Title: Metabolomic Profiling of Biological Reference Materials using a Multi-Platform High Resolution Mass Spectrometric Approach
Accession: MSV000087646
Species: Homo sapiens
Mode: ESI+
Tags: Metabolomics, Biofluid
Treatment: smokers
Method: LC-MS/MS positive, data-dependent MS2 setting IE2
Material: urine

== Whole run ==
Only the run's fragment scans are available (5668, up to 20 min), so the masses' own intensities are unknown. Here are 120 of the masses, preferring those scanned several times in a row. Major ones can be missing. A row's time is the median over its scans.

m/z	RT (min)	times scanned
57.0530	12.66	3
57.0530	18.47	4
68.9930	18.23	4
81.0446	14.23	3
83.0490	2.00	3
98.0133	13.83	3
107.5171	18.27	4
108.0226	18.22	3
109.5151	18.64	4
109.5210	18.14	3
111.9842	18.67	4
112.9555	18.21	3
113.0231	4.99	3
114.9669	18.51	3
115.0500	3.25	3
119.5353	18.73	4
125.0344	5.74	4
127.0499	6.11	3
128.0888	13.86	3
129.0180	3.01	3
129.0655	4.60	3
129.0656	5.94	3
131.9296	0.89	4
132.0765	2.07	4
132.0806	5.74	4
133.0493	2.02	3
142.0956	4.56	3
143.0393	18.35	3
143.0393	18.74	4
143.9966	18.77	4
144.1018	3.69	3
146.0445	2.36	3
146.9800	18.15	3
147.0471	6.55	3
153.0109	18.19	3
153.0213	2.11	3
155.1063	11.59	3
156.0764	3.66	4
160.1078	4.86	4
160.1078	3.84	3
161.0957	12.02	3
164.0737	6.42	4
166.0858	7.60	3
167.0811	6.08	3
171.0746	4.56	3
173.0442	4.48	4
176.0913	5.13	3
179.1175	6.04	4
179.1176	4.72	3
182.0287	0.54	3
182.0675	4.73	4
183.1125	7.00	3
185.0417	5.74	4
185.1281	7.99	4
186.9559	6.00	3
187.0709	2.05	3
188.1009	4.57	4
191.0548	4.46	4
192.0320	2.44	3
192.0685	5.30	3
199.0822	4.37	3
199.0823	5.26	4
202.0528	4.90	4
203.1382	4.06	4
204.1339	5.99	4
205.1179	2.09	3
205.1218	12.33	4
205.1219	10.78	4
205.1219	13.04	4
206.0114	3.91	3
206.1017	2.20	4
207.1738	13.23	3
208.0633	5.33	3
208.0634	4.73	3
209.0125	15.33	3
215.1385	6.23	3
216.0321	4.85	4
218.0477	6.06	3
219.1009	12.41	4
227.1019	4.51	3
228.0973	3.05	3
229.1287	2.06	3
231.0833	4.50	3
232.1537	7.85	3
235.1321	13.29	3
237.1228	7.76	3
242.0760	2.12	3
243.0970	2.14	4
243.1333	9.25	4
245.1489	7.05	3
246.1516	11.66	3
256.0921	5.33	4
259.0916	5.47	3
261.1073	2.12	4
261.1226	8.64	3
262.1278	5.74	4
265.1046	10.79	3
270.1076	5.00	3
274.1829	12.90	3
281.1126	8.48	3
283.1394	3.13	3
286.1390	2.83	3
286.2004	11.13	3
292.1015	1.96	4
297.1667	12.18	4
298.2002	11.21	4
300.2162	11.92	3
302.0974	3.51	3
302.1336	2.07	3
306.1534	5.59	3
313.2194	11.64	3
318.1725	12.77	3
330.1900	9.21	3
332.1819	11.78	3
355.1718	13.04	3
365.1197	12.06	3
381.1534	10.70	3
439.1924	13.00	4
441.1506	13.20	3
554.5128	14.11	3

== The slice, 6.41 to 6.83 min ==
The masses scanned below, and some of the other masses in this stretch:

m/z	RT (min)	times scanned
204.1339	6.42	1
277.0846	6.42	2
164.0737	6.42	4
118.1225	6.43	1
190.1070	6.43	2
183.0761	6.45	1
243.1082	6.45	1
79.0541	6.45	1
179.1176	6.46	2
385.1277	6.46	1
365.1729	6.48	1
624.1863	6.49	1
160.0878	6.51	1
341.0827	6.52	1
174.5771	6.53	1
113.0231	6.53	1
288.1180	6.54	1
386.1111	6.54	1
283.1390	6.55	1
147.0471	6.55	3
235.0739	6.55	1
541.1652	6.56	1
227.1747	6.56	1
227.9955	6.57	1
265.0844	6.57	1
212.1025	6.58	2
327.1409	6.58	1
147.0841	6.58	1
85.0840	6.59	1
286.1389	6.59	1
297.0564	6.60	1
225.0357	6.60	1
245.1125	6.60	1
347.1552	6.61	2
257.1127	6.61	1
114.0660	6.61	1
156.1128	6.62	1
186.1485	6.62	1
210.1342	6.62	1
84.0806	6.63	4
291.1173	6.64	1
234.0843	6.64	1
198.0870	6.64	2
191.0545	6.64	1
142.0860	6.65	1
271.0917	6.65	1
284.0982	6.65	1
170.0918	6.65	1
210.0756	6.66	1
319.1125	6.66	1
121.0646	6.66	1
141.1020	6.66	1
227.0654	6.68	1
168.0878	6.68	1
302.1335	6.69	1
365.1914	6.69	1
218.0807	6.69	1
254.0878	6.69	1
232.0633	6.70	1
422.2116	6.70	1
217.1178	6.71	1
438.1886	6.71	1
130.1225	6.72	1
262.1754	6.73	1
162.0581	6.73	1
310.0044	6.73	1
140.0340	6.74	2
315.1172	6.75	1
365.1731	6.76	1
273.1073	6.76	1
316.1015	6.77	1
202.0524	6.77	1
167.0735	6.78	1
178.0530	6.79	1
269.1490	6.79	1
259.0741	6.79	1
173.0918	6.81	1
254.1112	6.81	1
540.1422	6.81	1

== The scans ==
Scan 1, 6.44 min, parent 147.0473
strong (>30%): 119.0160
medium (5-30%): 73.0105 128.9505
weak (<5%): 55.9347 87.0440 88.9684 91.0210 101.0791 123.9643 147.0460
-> Fragments: 119.0160 C4H7O2S+, 91.0210 C3H7OS+, 73.0105 C3H5S+. Best ion formula, uncertain: C6H11O2S+. Estimated probability 0.81.
Ranked candidates for C6H12O3S [M+H-H2O]+:
3-(2-hydroxyethylsulfanyl)-2-methylpropanoic acid, CC(CSCCO)C(=O)O (21%)
3-ethylsulfinyl-2-methylpropanoic acid, CCS(=O)CC(C)C(=O)O (3%)
not listed (76%)

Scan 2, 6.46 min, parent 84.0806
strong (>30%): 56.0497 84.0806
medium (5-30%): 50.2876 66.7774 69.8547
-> C5H10N+; most likely C5H9N as [M+H]+. No structure assigned. A better scan would help confirm this. Estimated probability 0.89.
Ranked candidates for C5H9N [M+H]+:
2-Methylbutyronitrile, CCC(C)C#N (24%)
1-methyl-1-azaspiro[2.2]pentane, CN1CC12CC2 (3%)
not listed (73%)

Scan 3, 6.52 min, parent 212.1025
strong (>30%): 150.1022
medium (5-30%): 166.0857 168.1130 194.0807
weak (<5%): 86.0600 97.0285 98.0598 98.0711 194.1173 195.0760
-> C9H14N3O3+; most likely C9H13N3O3 as [M+H]+. No structure assigned. Estimated probability 0.79.
Ranked candidates for C9H13N3O3 [M+H]+:
N-Acetyl-3-methylhistidine, CC(=O)NC(Cc1cncn1C)C(=O)O (31%)
3-(1H-imidazol-5-yl)-2-(2-oxopropylamino)propanoic acid, CC(=O)CNC(Cc1cnc[nH]1)C(=O)O (4%)
not listed (65%)

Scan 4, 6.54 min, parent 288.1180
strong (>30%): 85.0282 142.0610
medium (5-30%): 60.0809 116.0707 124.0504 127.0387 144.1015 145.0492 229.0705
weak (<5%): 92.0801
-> C11H18N3O6+; most likely C11H17N3O6 as [M+H]+. No structure assigned. Estimated probability 0.92.

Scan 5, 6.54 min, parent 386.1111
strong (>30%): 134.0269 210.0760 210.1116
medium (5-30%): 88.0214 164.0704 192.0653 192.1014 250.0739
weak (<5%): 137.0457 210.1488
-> Fragments: 210.1116 C11H16NO3+, 210.0760 C10H12NO4+, 134.0269 C4H8NO2S+. [M+H]+ of C14H19N5O6S; best candidate, uncertain: NC(CCSCC1OC(n2cnc3c(O)ncnc32)C(O)C1O)C(=O)O. Estimated probability 0.66.
Ranked candidates for C14H19N5O6S [M+H]+:
NC(CCSCC1OC(n2cnc3c(O)ncnc32)C(O)C1O)C(=O)O (66%)
not listed (34%)

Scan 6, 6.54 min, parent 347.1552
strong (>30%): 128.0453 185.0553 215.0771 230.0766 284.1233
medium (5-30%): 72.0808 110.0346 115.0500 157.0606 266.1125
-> Tentatively Asp-Asn-Val, CC(C)C(NC(=O)C(CC(N)=O)NC(=O)C(N)CC(=O)O)C(=O)O or a related isomer (C13H22N4O7, [M+H]+). Estimated probability 0.51.
Ranked candidates for C13H22N4O7 [M+H]+:
Asp-Asn-Val, CC(C)C(NC(=O)C(CC(N)=O)NC(=O)C(N)CC(=O)O)C(=O)O (16%)
Asn-Asp-Val, CC(C)C(NC(=O)C(CC(=O)O)NC(=O)C(N)CC(N)=O)C(=O)O (5%)
not listed (79%)

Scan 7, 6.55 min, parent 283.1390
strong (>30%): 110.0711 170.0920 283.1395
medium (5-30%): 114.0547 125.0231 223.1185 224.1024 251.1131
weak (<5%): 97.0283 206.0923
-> Peaks explained: 170.0920 C7H12N3O2+, 110.0711 C5H8N3+. Tentatively CCC(=O)NCCC(=O)NC(Cc1cnc[nH]1)C(=O)O or a related isomer (C12H18N4O4, [M+H]+). Estimated probability 0.50. Likely class: Peptidomimetics.

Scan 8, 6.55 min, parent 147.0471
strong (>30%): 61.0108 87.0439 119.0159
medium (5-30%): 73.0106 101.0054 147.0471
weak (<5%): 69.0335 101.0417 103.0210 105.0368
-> Best ion formula, uncertain: C6H11O2S+. Estimated probability 0.90.

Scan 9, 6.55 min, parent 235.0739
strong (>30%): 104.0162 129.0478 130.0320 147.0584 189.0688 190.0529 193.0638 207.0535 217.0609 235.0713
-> Assigned product ions: 193.0638 C6H13N2O3S+, 130.0320 C5H8NOS+, 104.0162 C3H6NOS+. C8H15N2O4S+; most likely C8H14N2O4S as [M+H]+. No structure assigned. Estimated probability 0.94. Likely class: Carboxylic acids and derivatives.
Ranked candidates for C8H14N2O4S [M+H]+:
N-Acetyl-S-(2-carbamoylethyl)-cysteine, CC(=O)NC(CSCCC(N)=O)C(=O)O (29%)
not listed (71%)

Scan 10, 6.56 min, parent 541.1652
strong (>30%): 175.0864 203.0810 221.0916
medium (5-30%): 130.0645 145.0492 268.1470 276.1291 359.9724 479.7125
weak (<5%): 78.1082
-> Fragments with one fitting formula: 145.0492 C6H9O4+, 130.0645 C9H8N+.

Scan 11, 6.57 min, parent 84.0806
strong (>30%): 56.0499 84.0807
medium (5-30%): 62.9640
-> Ion formula C5H10N+; adduct and structure open. Estimated probability 1.00.

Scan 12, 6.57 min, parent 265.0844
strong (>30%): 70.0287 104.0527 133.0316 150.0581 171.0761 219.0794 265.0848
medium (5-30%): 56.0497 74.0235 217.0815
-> [M+H]+ of C9H16N2O5S, probably CSCCC(NC(=O)CC(N)C(=O)O)C(=O)O. Estimated probability 0.79.
Ranked candidates for C9H16N2O5S [M+H]+:
CSCCC(NC(=O)CC(N)C(=O)O)C(=O)O (79%)
not listed (21%)

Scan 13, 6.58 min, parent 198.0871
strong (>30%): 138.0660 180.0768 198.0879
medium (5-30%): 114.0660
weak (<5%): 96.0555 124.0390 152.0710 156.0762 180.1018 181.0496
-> C8H12N3O3+; most likely C8H11N3O3 as [M+H]+. No structure assigned. Estimated probability 0.96.
Ranked candidates for C8H11N3O3 [M+H]+:
3-(2-acetamido-1H-imidazol-5-yl)propanoic acid, CC(=O)Nc1ncc(CCC(=O)O)[nH]1 (49%)
not listed (51%)

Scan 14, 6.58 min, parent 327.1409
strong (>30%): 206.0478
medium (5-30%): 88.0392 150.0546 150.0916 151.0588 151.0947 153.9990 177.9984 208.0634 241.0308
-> Fragments with one fitting formula: 88.0392 C3H6NO2+.

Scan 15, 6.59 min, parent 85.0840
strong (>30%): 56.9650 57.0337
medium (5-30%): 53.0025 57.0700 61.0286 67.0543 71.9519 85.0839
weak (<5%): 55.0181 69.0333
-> Ion formula C5H10N+; adduct and structure open. What was isolated is the M+1 isotope of that ion.

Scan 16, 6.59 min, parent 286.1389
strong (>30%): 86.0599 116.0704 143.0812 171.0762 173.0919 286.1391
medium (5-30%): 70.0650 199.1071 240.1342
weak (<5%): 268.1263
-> C12H20N3O5+; most likely C12H19N3O5 as [M+H]+. No structure assigned. Estimated probability 0.81.
Ranked candidates:
CC=C(NC(=O)C(N)CO)C(=O)N1CCCC1C(=O)O as [M+H]+ (in silico) (6%)
Ser-Thr-Pro, CC(O)C(NC(=O)C(N)CO)C(=O)N1CCCC1C(=O)O as [M+H-H2O]+ (6%)
not listed (88%)

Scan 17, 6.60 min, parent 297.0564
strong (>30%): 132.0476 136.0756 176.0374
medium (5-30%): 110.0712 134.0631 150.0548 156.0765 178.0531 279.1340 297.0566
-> Formula candidates: C9H17N2O5S2+, score 0.20.

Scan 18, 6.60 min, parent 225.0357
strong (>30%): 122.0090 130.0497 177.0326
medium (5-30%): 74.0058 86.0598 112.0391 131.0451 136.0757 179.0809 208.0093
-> Peaks explained: 177.0326 C5H9N2O3S+, 130.0497 C5H8NO3+, 122.0090 C3H8NS2+, 74.0058 C2H4NS+. C6H13N2O3S2+ fits the precursor's mass; [M+H]+ of C6H12N2O3S2. Structure not assigned.

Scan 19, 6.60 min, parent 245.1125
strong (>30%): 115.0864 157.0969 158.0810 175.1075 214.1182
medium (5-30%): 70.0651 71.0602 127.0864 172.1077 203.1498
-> C10H17N2O5+; most likely C10H16N2O5 as [M+H]+. No structure assigned. Estimated probability 0.79. Likely class: Carboxylic acids and derivatives.

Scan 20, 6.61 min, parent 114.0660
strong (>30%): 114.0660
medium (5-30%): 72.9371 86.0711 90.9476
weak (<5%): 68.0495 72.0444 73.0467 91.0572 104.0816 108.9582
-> Ion formula C4H8N3O+; adduct and structure open. May be an in-source fragment.

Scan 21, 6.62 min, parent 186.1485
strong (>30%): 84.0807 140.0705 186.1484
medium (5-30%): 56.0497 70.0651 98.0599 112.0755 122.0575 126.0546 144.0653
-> Ion formula C10H20NO2+; adduct and structure open. Estimated probability 0.98.

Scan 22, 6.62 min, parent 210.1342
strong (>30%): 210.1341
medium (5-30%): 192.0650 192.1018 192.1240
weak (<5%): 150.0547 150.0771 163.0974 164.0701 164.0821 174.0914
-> C9H16N5O+; most likely C9H15N5O as [M+H]+. No structure assigned. Estimated probability 0.86.
Ranked candidates for C9H15N5O [M+H]+:
minoxidil, N=c1nc(N2CCCCC2)cc(N)n1O (10%)
not listed (90%)

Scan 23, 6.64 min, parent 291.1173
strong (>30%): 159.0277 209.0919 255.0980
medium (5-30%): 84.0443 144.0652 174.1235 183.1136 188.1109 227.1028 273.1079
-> Precursor loses H2O to 273.1079. Fragments with one fitting formula: 144.0652 C6H10NO3+, 84.0443 C4H6NO+. Commonly read as 84.0443 (glutamate or glutamine fragment), though other structures fit.

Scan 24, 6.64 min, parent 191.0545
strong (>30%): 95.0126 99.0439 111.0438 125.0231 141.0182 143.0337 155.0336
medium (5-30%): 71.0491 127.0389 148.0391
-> Peaks explained: 143.0337 C6H7O4+, 125.0231 C6H5O3+, 99.0439 C5H7O2+, 95.0126 C5H3O2+. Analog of Ascorbic acid (O=C1OC(C(O)CO)C(O)=C1O); mass difference +14.0157, +CH2. That gives C7H10O6 ([M+H]+). Most simply one more CH2 (methylated form or homolog), position undetermined. The scaffold is a hypothesis.

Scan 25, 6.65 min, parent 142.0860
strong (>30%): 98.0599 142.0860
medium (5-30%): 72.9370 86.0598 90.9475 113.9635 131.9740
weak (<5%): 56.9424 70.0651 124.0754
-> Ion formula C7H12NO2+; adduct and structure open. Estimated probability 0.96.

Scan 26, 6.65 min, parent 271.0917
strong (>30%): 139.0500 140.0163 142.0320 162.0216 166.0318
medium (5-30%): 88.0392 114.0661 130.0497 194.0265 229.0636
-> Best ion formula, uncertain: C11H15N2O6+. A better scan would help confirm this.

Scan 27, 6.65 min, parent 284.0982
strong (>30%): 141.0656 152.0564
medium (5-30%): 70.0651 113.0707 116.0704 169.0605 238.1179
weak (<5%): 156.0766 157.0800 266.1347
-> Fragment formulas: 152.0564 C5H6N5O+, 141.0656 C6H9N2O2+. C10H14N5O5+; most likely C10H13N5O5 as [M+H]+. No structure assigned. Estimated probability 0.76.
Ranked candidates for C10H13N5O5 [M+H]+:
Guanosine, Nc1nc2c(ncn2C2OC(CO)C(O)C2O)c(=O)[nH]1 (19%)
Crotonoside, Nc1nc(O)nc2c1ncn2C1OC(CO)C(O)C1O (3%)
not listed (78%)

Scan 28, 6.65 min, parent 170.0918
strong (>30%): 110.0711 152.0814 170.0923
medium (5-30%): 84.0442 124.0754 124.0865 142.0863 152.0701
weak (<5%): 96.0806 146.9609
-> C7H12N3O2+; most likely C7H11N3O2 as [M+H]+. No structure assigned. Estimated probability 0.91.

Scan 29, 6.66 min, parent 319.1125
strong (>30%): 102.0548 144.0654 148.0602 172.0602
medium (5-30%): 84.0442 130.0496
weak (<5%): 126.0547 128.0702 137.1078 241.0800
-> Tentatively CC(=O)NC(CCC(=O)O)C(=O)NC(CCC(=O)O)C(=O)O or a related isomer (C12H18N2O8, [M+H]+). Estimated probability 0.66. Likely class: Carboxylic acids and derivatives.

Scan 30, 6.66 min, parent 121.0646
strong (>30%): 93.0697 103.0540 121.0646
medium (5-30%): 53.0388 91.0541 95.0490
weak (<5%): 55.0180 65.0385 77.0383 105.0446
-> Assigned product ions: 103.0540 C8H7+, 93.0697 C7H9+. Ion formula C8H9O+; adduct and structure open. May be an in-source fragment. Estimated probability 1.00.

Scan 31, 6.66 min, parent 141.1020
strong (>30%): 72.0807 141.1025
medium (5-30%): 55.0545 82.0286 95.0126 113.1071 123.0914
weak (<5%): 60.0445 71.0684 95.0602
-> Ion formula C7H13N2O+; adduct and structure open. Estimated probability 1.00.

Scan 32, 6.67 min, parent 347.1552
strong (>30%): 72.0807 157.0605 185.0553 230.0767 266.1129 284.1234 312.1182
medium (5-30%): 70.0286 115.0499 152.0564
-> C13H23N4O7+; most likely C13H22N4O7 as [M+H]+. No structure assigned. Estimated probability 0.98.

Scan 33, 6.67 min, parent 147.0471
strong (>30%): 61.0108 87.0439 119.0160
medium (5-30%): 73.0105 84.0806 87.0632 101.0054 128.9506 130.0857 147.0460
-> Precursor loses C2H4 to 119.0160, C2H6O to 101.0054. Fragments with one fitting formula: 87.0439 C4H7O2+.

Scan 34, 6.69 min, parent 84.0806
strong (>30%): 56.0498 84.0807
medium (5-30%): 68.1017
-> Ion formula C5H10N+; adduct and structure open. A better scan would help confirm this. Estimated probability 0.98.
Ranked candidates for C5H9N [M+H]+:
Pentanenitrile, CCCCC#N (9%)
2-Methylbutyronitrile, CCC(C)C#N (4%)
not listed (87%)

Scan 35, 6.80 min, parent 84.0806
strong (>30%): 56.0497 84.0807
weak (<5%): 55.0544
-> Fragment formulas: 56.0497 C3H6N+, 55.0544 C4H7+. Ion formula C5H10N+; adduct and structure open. Estimated probability 1.00.

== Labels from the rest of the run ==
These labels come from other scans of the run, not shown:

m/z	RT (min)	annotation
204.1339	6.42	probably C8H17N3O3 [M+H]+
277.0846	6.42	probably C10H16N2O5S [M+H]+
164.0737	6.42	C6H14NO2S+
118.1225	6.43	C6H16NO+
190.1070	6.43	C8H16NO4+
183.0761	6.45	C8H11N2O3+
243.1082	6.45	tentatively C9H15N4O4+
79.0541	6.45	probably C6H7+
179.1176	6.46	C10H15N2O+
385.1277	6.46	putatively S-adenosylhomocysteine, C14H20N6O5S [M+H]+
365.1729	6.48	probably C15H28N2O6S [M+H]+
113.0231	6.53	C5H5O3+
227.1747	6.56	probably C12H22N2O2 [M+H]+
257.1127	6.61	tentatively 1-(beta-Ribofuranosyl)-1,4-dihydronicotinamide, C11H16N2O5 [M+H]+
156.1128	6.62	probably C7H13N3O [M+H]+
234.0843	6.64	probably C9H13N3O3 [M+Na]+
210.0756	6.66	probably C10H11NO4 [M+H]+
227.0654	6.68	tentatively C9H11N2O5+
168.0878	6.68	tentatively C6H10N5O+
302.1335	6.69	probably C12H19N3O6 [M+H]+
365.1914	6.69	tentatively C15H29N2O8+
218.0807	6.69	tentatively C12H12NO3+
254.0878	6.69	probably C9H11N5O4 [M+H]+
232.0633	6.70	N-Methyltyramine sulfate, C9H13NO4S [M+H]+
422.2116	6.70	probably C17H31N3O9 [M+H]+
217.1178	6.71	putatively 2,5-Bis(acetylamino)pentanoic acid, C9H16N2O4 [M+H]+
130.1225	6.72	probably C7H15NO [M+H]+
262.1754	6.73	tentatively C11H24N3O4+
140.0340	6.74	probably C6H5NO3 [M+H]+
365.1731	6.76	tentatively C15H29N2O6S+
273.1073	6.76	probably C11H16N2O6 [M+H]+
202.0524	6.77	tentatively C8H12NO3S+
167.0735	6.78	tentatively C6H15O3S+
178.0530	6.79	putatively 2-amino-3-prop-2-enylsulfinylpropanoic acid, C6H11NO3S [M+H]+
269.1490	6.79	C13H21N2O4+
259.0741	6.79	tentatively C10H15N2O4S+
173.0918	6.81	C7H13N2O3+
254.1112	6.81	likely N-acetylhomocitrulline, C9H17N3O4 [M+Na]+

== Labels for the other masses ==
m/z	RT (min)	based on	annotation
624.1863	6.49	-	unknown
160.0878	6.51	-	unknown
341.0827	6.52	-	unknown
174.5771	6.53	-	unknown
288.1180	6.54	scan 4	probably C11H17N3O6 [M+H]+
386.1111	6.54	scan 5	tentatively NC(CCSCC1OC(n2cnc3c(O)ncnc32)C(O)C1O)C(=O)O, C14H19N5O6S [M+H]+
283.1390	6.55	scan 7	tentatively CCC(=O)NCCC(=O)NC(Cc1cnc[nH]1)C(=O)O or an isomer, C12H18N4O4 [M+H]+
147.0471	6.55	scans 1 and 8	tentatively C6H11O2S+
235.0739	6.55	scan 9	probably C8H14N2O4S [M+H]+
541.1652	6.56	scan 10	unknown
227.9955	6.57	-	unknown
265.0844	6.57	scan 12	likely CSCCC(NC(=O)CC(N)C(=O)O)C(=O)O, C9H16N2O5S [M+H]+
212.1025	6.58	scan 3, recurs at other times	probably C9H13N3O3 [M+H]+ (perhaps background, or a peak's tail)
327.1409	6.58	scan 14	unknown
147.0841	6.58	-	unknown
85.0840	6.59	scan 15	perhaps an isotope peak of C5H10N+
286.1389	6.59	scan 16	probably C12H19N3O5 [M+H]+
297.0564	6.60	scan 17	unknown
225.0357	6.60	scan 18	probably C6H12N2O3S2 [M+H]+
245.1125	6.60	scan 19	probably C10H16N2O5 [M+H]+
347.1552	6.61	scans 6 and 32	tentatively Asp-Asn-Val or an isomer, C13H22N4O7 [M+H]+
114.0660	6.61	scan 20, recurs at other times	probably C4H8N3O+ (perhaps background, or a peak's tail)
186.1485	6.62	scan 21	C10H20NO2+
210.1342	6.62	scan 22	probably C9H15N5O [M+H]+
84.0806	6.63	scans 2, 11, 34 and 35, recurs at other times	probably C5H9N [M+H]+ (perhaps background, or a peak's tail)
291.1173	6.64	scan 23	unknown
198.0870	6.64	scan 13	probably C8H11N3O3 [M+H]+
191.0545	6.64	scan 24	probably C7H10O6 [M+H]+
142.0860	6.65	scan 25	C7H12NO2+
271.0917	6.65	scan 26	tentatively C11H15N2O6+
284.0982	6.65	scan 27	probably C10H13N5O5 [M+H]+
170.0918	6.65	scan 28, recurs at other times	probably C7H11N3O2 [M+H]+ (perhaps background, or a peak's tail)
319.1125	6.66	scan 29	tentatively CC(=O)NC(CCC(=O)O)C(=O)NC(CCC(=O)O)C(=O)O or an isomer, C12H18N2O8 [M+H]+
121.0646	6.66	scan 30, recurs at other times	C8H9O+ (perhaps background, or a peak's tail)
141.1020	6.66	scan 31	C7H13N2O+
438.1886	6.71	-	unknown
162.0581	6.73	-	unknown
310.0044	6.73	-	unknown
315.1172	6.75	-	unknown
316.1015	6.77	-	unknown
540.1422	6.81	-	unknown